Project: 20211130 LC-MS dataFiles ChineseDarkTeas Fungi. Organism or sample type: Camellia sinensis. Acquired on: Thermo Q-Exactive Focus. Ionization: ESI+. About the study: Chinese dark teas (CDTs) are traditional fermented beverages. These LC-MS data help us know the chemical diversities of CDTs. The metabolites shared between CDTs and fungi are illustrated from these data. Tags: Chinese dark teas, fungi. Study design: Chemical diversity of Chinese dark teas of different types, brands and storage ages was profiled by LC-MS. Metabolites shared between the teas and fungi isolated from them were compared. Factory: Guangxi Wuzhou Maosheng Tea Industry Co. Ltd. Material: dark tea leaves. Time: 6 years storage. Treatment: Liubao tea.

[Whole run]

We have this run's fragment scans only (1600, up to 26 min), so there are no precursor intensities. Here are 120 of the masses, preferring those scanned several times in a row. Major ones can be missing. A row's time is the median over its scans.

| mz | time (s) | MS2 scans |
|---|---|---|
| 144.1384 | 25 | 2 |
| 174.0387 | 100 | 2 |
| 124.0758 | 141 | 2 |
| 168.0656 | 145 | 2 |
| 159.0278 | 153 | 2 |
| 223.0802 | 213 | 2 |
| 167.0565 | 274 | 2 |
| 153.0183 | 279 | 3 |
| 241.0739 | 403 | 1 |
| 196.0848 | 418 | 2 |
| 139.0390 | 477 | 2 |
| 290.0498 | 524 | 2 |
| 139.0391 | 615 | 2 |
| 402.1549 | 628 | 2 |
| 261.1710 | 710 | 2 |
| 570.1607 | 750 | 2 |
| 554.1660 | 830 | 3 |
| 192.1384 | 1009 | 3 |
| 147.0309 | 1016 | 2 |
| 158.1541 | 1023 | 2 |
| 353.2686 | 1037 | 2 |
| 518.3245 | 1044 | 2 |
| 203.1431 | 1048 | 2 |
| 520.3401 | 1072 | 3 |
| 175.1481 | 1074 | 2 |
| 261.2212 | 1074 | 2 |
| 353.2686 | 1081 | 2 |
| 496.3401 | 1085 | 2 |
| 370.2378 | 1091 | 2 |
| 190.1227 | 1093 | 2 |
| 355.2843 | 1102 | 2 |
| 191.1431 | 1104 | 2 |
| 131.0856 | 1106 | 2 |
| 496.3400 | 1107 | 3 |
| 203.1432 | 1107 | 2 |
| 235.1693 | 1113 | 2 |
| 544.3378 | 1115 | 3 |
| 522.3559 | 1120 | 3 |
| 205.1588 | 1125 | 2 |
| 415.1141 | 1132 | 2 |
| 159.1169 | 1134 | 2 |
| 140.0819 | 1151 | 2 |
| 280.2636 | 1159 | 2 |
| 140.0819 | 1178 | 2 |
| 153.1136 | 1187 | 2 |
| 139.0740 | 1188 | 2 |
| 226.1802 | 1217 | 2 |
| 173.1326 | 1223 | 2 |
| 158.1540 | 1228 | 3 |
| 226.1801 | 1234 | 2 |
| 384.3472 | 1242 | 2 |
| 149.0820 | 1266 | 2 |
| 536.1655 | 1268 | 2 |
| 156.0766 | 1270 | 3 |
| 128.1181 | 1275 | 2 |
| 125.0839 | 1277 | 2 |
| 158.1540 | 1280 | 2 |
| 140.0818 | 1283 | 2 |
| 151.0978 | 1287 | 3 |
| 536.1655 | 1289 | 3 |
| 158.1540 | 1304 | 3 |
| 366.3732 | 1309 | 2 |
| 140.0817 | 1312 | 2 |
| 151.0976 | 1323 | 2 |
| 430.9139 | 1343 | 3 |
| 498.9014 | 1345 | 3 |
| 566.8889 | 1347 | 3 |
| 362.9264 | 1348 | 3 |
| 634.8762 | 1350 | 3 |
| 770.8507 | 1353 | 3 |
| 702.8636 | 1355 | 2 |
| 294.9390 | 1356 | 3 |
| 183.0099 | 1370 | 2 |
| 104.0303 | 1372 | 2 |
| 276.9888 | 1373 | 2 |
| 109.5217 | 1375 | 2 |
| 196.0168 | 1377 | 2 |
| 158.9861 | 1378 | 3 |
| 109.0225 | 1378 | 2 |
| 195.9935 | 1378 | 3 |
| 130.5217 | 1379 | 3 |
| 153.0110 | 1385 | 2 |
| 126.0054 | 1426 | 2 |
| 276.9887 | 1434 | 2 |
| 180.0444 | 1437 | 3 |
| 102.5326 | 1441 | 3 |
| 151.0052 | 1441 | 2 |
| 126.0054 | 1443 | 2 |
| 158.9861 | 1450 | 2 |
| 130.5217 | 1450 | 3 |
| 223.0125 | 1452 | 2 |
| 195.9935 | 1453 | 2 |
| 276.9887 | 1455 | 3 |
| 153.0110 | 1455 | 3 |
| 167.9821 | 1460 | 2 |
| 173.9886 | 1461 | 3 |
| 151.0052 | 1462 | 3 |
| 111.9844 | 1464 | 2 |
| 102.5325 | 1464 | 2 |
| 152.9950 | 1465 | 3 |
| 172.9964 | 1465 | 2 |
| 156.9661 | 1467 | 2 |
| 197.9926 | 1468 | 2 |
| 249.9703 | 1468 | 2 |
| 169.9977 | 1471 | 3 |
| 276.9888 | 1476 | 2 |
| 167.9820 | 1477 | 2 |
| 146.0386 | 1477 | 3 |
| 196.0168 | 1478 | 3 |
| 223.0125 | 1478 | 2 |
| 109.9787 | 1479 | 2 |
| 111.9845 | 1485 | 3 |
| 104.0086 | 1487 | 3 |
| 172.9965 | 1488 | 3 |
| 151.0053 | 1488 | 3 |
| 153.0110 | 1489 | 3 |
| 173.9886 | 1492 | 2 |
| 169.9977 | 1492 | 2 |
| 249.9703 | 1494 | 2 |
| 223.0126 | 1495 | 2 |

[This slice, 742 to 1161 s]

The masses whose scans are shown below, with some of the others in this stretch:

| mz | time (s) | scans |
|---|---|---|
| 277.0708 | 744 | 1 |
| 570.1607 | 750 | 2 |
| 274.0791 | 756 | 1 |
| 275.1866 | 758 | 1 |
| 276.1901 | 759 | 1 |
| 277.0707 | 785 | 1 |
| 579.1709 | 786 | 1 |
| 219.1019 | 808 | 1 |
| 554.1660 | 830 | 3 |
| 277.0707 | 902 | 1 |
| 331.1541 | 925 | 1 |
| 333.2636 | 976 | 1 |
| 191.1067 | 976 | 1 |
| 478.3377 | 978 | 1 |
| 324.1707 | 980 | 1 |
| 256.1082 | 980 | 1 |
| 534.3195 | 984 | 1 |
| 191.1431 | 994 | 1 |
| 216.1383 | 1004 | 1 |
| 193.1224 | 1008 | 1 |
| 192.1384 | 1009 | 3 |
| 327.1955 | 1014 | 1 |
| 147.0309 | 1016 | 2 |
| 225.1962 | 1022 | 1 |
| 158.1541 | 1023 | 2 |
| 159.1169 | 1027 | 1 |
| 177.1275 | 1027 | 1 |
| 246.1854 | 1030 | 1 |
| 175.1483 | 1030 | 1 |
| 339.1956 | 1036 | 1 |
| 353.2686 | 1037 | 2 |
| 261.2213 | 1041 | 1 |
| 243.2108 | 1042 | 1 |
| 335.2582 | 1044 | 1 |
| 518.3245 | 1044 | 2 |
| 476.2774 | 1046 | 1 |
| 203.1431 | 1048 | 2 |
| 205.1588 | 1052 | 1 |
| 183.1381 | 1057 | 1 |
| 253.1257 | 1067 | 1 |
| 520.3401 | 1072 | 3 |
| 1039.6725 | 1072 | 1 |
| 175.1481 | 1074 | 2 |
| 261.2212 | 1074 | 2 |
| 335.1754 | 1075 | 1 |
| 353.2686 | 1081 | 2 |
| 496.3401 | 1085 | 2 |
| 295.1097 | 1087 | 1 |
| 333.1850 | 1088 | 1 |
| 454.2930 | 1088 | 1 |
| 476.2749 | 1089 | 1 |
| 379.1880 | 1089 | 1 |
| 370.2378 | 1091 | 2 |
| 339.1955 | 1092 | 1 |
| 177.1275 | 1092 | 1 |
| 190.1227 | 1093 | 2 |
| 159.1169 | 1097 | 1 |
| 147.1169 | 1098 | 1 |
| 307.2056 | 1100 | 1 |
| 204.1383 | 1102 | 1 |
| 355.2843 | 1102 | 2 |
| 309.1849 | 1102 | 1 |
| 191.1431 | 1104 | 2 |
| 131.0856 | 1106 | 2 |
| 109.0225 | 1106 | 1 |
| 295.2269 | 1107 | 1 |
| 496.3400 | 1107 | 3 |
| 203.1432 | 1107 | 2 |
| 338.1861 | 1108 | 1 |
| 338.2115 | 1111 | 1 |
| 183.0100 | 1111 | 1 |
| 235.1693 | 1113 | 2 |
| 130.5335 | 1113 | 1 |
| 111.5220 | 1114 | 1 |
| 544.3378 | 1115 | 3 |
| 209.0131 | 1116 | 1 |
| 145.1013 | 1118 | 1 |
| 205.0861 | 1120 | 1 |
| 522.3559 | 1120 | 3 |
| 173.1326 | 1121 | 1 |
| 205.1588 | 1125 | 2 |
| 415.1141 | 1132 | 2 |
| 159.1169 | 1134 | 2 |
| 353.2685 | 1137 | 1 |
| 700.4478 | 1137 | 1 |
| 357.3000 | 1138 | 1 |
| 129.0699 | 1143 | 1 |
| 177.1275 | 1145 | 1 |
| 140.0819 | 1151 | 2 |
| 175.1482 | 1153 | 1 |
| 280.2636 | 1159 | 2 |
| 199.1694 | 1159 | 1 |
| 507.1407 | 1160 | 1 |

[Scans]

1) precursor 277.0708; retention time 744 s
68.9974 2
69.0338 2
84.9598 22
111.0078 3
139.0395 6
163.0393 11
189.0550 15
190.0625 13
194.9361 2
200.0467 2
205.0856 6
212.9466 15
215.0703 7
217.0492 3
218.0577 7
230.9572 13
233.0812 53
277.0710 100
Fragments: 233.0812 C13H13O4+, 189.0550 C11H9O3+, 163.0393 C9H7O3+. Composition C14H13O6+; not identified further. Confidence 0.93.

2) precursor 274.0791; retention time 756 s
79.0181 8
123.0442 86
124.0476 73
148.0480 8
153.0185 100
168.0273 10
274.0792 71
Composition C15H13O5+; not identified further. What was isolated is the M+1 isotope of that ion. Confidence 0.93.

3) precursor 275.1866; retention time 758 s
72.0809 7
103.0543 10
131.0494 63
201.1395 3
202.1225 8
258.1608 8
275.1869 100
Assigned product ions: 202.1225 C13H16NO+, 131.0494 C9H7O+, 103.0543 C8H7+. C15H23N4O+; most likely C15H22N4O as [M+H]+. No structure assigned. Confidence 0.98. Likely class: Cinnamic acids and derivatives.
Ranked candidates for C15H22N4O [M+H]+:
CNC(=N)NCCCCNC(=O)C=Cc1ccccc1 (in silico) (0.18)
other (0.82)

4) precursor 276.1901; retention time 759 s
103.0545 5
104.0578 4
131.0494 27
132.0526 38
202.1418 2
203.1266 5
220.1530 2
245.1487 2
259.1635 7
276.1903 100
Ion formula probably C15H23N4O+. What was isolated is the M+1 isotope of that ion.

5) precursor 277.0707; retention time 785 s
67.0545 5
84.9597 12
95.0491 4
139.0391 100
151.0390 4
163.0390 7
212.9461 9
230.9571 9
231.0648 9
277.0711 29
Neutral losses: CH2O2 (formic acid (or H2O + CO)) to 231.0648. Level 2: teadenol A | C14H12O6 | [M+H]+ | C1c2c(O)cc(O)cc2OC2C(=C)C=C(C(=O)O)OC12 A positional isomer or stereoisomer could give the same spectrum.

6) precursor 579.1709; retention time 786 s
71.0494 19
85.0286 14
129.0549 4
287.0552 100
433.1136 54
Neutral formula C27H30O14 ([M+H]+); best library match Kaempferitrin, SMILES CC1OC(Oc2cc(O)c3c(=O)c(OC4OC(C)C(O)C(O)C4O)c(-c4ccc(O)cc4)oc3c2)C(O)C(O)C1O. Regioisomers cannot be ruled out by MS2. Belongs to Flavonoids.

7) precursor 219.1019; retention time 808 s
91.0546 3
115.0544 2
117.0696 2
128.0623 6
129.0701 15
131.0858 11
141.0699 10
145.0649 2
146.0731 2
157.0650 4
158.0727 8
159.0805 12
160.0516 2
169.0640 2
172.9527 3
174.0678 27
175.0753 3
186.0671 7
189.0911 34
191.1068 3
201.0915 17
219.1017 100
Composition C13H15O3+; not identified further. Confidence 1.00.

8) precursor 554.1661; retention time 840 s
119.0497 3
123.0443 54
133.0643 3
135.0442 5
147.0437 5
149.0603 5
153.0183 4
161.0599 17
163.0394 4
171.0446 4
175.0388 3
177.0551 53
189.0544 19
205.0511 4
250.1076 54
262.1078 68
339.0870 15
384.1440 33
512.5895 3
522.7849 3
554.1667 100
Level 3: C28H27NO11 | [M+H]+ | Purines I-IV gallate or isomer | CCN1C(=O)CCC1c1c(O)cc(O)c2c1OC(c1ccc(O)c(O)c1)C(OC(=O)c1cc(O)c(O)c(O)c1)C2

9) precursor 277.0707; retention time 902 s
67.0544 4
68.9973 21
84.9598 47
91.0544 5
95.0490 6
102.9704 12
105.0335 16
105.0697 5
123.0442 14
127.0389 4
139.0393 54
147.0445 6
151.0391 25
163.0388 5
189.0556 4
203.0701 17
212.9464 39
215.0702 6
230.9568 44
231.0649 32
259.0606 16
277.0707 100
Composition C14H13O6+; not identified further. Confidence 0.99. Likely class: Benzopyrans.

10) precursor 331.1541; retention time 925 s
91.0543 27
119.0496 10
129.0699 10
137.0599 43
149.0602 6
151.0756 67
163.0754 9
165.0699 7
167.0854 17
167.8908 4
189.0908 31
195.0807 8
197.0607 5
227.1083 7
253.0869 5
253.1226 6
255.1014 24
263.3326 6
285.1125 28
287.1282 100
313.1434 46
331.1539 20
Composition C19H23O5+; not identified further. Confidence 1.00.
Ranked candidates for C19H22O5 [M+H]+:
Tetrahydrosappanone A Trimethyl Ether, COc1ccc2c(c1)OCC(Cc1ccc(OC)c(OC)c1)C2O (0.08)
COc1cc(C2Cc3cc(CCCO)cc(OC)c3O2)ccc1O (in silico) (0.07)
Fragransol B, COc1cc(C2Oc3c(OC)cc(CCO)cc3C2C)ccc1O (0.04)
other (0.81)

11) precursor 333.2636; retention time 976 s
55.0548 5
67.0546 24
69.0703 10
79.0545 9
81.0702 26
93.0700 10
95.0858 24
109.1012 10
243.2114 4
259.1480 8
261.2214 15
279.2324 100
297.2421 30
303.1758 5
Assigned product ions: 297.2421 C18H33O3+, 279.2324 C18H31O2+. C18H37O5+; most likely C18H36O5 as [M+H]+. No structure assigned. Confidence 0.98. Likely class: Fatty Acyls.

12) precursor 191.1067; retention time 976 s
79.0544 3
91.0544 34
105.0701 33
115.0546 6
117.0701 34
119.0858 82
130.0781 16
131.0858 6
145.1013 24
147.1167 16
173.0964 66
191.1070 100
Fragments: 173.0964 C12H13O+, 119.0858 C9H11+. C12H15O2+; most likely C12H14O2 as [M+H]+. No structure assigned. Confidence 0.85.

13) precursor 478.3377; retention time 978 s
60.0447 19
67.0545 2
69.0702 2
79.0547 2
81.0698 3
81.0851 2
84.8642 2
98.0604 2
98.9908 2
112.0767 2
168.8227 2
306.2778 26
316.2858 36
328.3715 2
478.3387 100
Ion formula probably C24H48NO8+. Confidence 0.54.

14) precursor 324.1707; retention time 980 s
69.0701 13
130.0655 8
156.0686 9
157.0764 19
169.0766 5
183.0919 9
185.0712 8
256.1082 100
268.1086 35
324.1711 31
Assigned ions: 268.1086 C15H14N3O2+, 256.1082 C14H14N3O2+. [M+H]+, C19H21N3O2, C=CC(C)(C)c1[nH]c2ccccc2c1C=C1NC(=O)C(C)NC1=O, neoechinulin A [level 2] Could also be C=CC(C)(C)c1[nH]c2ccccc2c1Cc1[nH]c(=O)c(C)nc1O.

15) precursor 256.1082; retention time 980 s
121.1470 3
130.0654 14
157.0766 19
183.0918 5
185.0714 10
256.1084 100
C14H14N3O2+; most likely C14H13N3O2 as [M+H]+. No structure assigned. Confidence 0.96.
Ranked candidates for C14H13N3O2 [M+H]+:
3-(1H-indol-3-ylmethylidene)-6-methylpiperazine-2,5-dione, CC1NC(=O)C(=Cc2c[nH]c3ccccc23)NC1=O (0.17)
other (0.83)

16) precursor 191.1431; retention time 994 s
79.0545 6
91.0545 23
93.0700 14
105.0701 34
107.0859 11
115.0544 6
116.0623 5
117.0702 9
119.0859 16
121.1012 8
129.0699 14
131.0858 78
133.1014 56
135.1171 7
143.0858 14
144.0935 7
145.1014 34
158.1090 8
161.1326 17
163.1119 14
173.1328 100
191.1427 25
Assigned product ions: 173.1328 C13H17+, 145.1014 C11H13+, 133.1014 C10H13+, 131.0858 C10H11+. Composition C13H19O+; not identified further. Confidence 1.00.

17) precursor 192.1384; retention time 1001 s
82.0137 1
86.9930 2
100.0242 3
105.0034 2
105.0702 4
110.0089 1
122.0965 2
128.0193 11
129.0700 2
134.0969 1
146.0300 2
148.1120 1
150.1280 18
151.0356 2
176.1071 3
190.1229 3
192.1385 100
C12H18NO+; most likely C12H17NO as [M+H]+. No structure assigned. Confidence 0.91.
Ranked candidates for C12H17NO [M+H]+:
3-methyl-3-azatetracyclo[5.4.1.02,6.08,11]dodecan-4-one, CN1C(=O)CC2C3CC(C4CCC34)C21 (0.06)
N-(2,6-Diethylphenyl)acetamide, CCc1cccc(CC)c1NC(C)=O (0.04)
DEET, CCN(CC)C(=O)c1cccc(C)c1 (0.03)
other (0.87)

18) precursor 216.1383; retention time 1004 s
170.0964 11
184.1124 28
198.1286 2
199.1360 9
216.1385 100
Peaks explained: 184.1124 C13H14N+, 170.0964 C12H12N+. C14H18NO+; most likely C14H17NO as [M+H]+. No structure assigned. Confidence 0.87.

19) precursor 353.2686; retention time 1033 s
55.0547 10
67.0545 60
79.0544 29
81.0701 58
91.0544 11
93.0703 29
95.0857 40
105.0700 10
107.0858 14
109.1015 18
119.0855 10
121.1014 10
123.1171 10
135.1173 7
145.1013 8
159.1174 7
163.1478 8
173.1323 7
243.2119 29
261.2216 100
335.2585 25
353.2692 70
Tentatively the lipid MG 18:3 (C21H36O4, [M+H]+). Confidence 0.51.

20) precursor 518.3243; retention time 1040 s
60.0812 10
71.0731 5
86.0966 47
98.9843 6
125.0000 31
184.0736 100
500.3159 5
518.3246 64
C26H49NO7P+; most likely C26H48NO7P as [M+H]+. No structure assigned. Confidence 0.78. Likely class: Glycerophospholipids.

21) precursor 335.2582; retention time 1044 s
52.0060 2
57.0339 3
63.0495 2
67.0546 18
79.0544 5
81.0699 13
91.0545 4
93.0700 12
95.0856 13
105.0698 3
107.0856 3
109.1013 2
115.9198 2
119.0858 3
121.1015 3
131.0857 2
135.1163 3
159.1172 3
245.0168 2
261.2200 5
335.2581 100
Fragments: 95.0856 C7H11+, 81.0699 C6H9+, 67.0546 C5H7+. Tentatively the lipid MG 18:3 (C21H36O4, [M+H-H2O]+). Confidence 0.66.

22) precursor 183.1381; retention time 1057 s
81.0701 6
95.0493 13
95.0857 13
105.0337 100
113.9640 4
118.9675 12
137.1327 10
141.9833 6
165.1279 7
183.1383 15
Ion formula probably C11H19O2+. Some main peaks are unassigned, so the spectrum may be mixed.

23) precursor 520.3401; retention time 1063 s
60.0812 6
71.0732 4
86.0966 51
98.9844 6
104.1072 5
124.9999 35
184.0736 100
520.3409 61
lysophosphatidylcholine; LPC 18:2; C26H50NO7P; [M+H]+. Double-bond position and branching are not determined.

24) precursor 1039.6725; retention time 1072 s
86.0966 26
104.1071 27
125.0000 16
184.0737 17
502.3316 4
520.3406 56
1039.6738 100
Elutes with scan 23, and together they fit one molecule, C26H50NO7P, as [M+H]+ there and [2M+H]+ here. So this ion is probably C52H101N2O14P2+.

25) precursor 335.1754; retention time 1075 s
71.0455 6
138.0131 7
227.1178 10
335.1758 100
Composition C21H23N2O2+; not identified further. This scan alone may not settle the call.

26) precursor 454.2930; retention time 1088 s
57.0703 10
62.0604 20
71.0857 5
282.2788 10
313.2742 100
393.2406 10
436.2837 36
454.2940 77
Peaks explained: 436.2837 C21H43NO6P+, 393.2406 C19H38O6P+, 313.2742 C19H37O3+, 62.0604 C2H8NO+. lysophosphatidylethanolamine; LPE 16:0; C21H44NO7P; [M+H]+. Branching and the place of the chain on the backbone are not determined.

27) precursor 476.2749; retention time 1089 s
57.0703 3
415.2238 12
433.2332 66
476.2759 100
Elutes with scan 26, and the two masses fit one molecule, C21H44NO7P, as [M+H]+ there and [M+Na]+ here. Fragment formulas: 433.2332 C19H39NaO7P+, 415.2238 C19H37NaO6P+, 57.0703 C4H9+. Tentatively the lipid LPE 16:0 (C21H44NO7P, [M+Na]+). Confidence 0.58.

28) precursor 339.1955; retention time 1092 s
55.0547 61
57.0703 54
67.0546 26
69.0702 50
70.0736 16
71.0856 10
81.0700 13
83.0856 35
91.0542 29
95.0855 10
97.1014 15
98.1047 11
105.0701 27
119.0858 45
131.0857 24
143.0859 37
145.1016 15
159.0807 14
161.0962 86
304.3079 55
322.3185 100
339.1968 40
Composition C22H27O3+; not identified further. This ion alone may not settle the call. Confidence 0.93.

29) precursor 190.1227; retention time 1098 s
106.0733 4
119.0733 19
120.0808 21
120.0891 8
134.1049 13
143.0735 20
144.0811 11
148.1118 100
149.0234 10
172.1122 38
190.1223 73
Assigned product ions: 172.1122 C12H14N+, 148.1118 C10H14N+, 144.0811 C10H10N+, 120.0808 C8H10N+. C12H16NO+; most likely C12H15NO as [M+H]+. No structure assigned. Confidence 0.90.

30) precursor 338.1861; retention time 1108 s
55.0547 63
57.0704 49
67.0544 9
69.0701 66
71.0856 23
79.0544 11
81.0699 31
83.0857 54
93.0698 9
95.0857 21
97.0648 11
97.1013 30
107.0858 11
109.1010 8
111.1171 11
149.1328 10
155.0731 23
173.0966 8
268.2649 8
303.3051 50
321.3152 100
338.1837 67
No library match. No confident formula. By mass alone: 83.0857 C6H11+, 81.0699 C6H9+, 69.0701 C5H9+, 57.0704 C4H9+, 55.0547 C4H7+.

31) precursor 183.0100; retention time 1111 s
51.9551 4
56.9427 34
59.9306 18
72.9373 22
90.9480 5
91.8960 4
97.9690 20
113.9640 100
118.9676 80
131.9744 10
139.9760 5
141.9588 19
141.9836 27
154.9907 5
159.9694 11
Reads as inorganic or metal-containing ion. Confidence 0.80.

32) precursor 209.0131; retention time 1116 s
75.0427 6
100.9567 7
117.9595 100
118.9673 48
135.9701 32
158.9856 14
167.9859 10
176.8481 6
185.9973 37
Reads as inorganic or metal-containing ion. Confidence 0.80.

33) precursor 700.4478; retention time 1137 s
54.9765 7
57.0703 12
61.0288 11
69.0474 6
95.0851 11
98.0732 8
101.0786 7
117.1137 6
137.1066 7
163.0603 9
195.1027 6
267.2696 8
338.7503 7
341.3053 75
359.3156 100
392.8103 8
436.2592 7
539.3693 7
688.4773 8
Ion formula probably C33H66NO14+.

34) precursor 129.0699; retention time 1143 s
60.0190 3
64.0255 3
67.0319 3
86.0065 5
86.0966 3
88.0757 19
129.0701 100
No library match. No confident formula.

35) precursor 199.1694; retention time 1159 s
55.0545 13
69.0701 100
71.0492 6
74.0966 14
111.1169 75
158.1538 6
Peaks explained: 111.1169 C8H15+, 71.0492 C4H7O+, 69.0701 C5H9+, 55.0545 C4H7+. C12H23O2+; most likely C12H22O2 as [M+H]+. No structure assigned. Confidence 0.87.

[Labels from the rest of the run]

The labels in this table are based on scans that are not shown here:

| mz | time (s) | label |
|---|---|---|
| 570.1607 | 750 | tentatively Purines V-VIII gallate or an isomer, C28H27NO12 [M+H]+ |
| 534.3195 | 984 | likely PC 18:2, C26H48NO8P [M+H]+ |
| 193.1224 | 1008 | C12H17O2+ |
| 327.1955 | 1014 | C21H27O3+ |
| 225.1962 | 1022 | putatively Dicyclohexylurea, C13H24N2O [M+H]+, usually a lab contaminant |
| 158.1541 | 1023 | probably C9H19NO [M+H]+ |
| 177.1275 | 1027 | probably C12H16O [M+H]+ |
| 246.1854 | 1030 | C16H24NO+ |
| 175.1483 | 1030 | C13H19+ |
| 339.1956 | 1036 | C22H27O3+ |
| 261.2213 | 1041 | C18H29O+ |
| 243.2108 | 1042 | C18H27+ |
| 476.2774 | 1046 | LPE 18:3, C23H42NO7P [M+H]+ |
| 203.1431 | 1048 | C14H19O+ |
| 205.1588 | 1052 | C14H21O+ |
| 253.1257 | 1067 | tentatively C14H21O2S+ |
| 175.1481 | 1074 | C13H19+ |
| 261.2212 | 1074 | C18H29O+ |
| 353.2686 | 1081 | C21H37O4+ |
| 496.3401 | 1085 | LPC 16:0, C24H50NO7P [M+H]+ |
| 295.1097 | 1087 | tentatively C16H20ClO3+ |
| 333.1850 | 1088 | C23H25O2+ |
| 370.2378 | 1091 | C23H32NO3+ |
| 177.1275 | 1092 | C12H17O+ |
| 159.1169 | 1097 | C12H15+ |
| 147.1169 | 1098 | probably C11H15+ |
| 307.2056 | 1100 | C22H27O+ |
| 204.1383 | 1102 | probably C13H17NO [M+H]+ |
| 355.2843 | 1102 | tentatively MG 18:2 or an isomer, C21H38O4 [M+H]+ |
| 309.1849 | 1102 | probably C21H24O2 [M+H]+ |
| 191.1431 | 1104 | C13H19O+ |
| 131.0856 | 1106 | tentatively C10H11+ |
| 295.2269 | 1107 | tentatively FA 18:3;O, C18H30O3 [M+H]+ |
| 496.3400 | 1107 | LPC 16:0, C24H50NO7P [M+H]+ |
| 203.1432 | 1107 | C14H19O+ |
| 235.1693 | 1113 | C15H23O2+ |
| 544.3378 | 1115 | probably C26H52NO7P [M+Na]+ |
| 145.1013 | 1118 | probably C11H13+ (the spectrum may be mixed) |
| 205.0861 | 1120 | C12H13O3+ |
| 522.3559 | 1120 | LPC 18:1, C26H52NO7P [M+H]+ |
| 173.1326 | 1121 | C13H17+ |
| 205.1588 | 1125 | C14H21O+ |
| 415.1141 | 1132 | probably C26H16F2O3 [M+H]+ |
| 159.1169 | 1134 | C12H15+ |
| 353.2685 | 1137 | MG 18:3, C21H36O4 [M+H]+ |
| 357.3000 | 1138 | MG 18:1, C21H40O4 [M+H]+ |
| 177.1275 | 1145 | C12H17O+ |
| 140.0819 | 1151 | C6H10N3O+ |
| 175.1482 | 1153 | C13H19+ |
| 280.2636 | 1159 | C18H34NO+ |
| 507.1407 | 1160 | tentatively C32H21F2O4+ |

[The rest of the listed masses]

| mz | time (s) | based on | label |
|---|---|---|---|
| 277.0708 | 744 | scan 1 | C14H13O6+ |
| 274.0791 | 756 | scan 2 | perhaps an isotope peak of C15H13O5+ |
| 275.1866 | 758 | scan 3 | probably C15H22N4O [M+H]+ |
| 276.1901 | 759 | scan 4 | perhaps an isotope peak of C15H23N4O+ |
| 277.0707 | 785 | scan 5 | putatively teadenol A, C14H12O6 [M+H]+ |
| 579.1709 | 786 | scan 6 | putatively Kaempferitrin or an isomer, C27H30O14 [M+H]+ |
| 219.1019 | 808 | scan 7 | C13H15O3+ |
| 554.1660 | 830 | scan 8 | tentatively Purines I-IV gallate or an isomer, C28H27NO11 [M+H]+ |
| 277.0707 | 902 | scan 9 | C14H13O6+ |
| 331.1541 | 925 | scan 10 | C19H23O5+ |
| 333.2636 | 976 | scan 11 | probably C18H36O5 [M+H]+ |
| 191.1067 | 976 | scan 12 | probably C12H14O2 [M+H]+ |
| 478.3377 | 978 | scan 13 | tentatively C24H48NO8+ |
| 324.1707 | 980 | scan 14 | putatively neoechinulin A or an isomer, C19H21N3O2 [M+H]+ |
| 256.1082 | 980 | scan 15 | probably C14H13N3O2 [M+H]+ |
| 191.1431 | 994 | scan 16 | C13H19O+ |
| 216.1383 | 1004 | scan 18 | probably C14H17NO [M+H]+ |
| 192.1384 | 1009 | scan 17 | probably C12H17NO [M+H]+ |
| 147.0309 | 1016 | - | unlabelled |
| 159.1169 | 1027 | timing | probably [M+H-H2O]+ of the molecule that gives 177.1275 (C12H16O) |
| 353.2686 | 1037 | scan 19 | tentatively MG 18:3, C21H36O4 [M+H]+ |
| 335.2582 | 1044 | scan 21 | tentatively MG 18:3, C21H36O4 [M+H-H2O]+ |
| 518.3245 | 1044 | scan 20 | probably C26H48NO7P [M+H]+ |
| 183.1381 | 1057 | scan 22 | tentatively C11H19O2+ (the spectrum may be mixed) |
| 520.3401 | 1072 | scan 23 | LPC 18:2, C26H50NO7P [M+H]+ |
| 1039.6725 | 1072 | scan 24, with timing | probably [2M+H]+ of the molecule that gives 520.3401 (LPC 18:2) |
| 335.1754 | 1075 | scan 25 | probably C21H23N2O2+ |
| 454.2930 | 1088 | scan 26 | LPE 16:0, C21H44NO7P [M+H]+ |
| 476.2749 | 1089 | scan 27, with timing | probably [M+Na]+ of the molecule that gives 454.2930 (LPE 16:0) |
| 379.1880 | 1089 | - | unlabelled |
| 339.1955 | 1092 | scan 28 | probably C22H27O3+ |
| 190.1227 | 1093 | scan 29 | probably C12H15NO [M+H]+ |
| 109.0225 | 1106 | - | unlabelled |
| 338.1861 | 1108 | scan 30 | unlabelled |
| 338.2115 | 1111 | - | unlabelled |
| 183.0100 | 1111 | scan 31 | probably an inorganic or metal-containing ion |
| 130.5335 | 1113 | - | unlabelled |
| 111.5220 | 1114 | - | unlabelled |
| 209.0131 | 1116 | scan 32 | probably an inorganic or metal-containing ion |
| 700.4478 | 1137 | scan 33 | tentatively C33H66NO14+ |
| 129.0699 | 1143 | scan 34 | unlabelled |
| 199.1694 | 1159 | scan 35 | probably C12H22O2 [M+H]+ |

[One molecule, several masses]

- At 1027 s, 2 masses probably come from one molecule, C12H16O: 177.1275 [M+H]+ and 159.1169 [M+H-H2O]+.
- At 1072 s, 2 masses probably come from one molecule, LPC 18:2 (C26H50NO7P): 520.3401 [M+H]+ and 1039.6725 [2M+H]+.
- At 1088 s, 2 masses probably come from one molecule, LPE 16:0 (C21H44NO7P): 454.2930 [M+H]+ and 476.2749 [M+Na]+.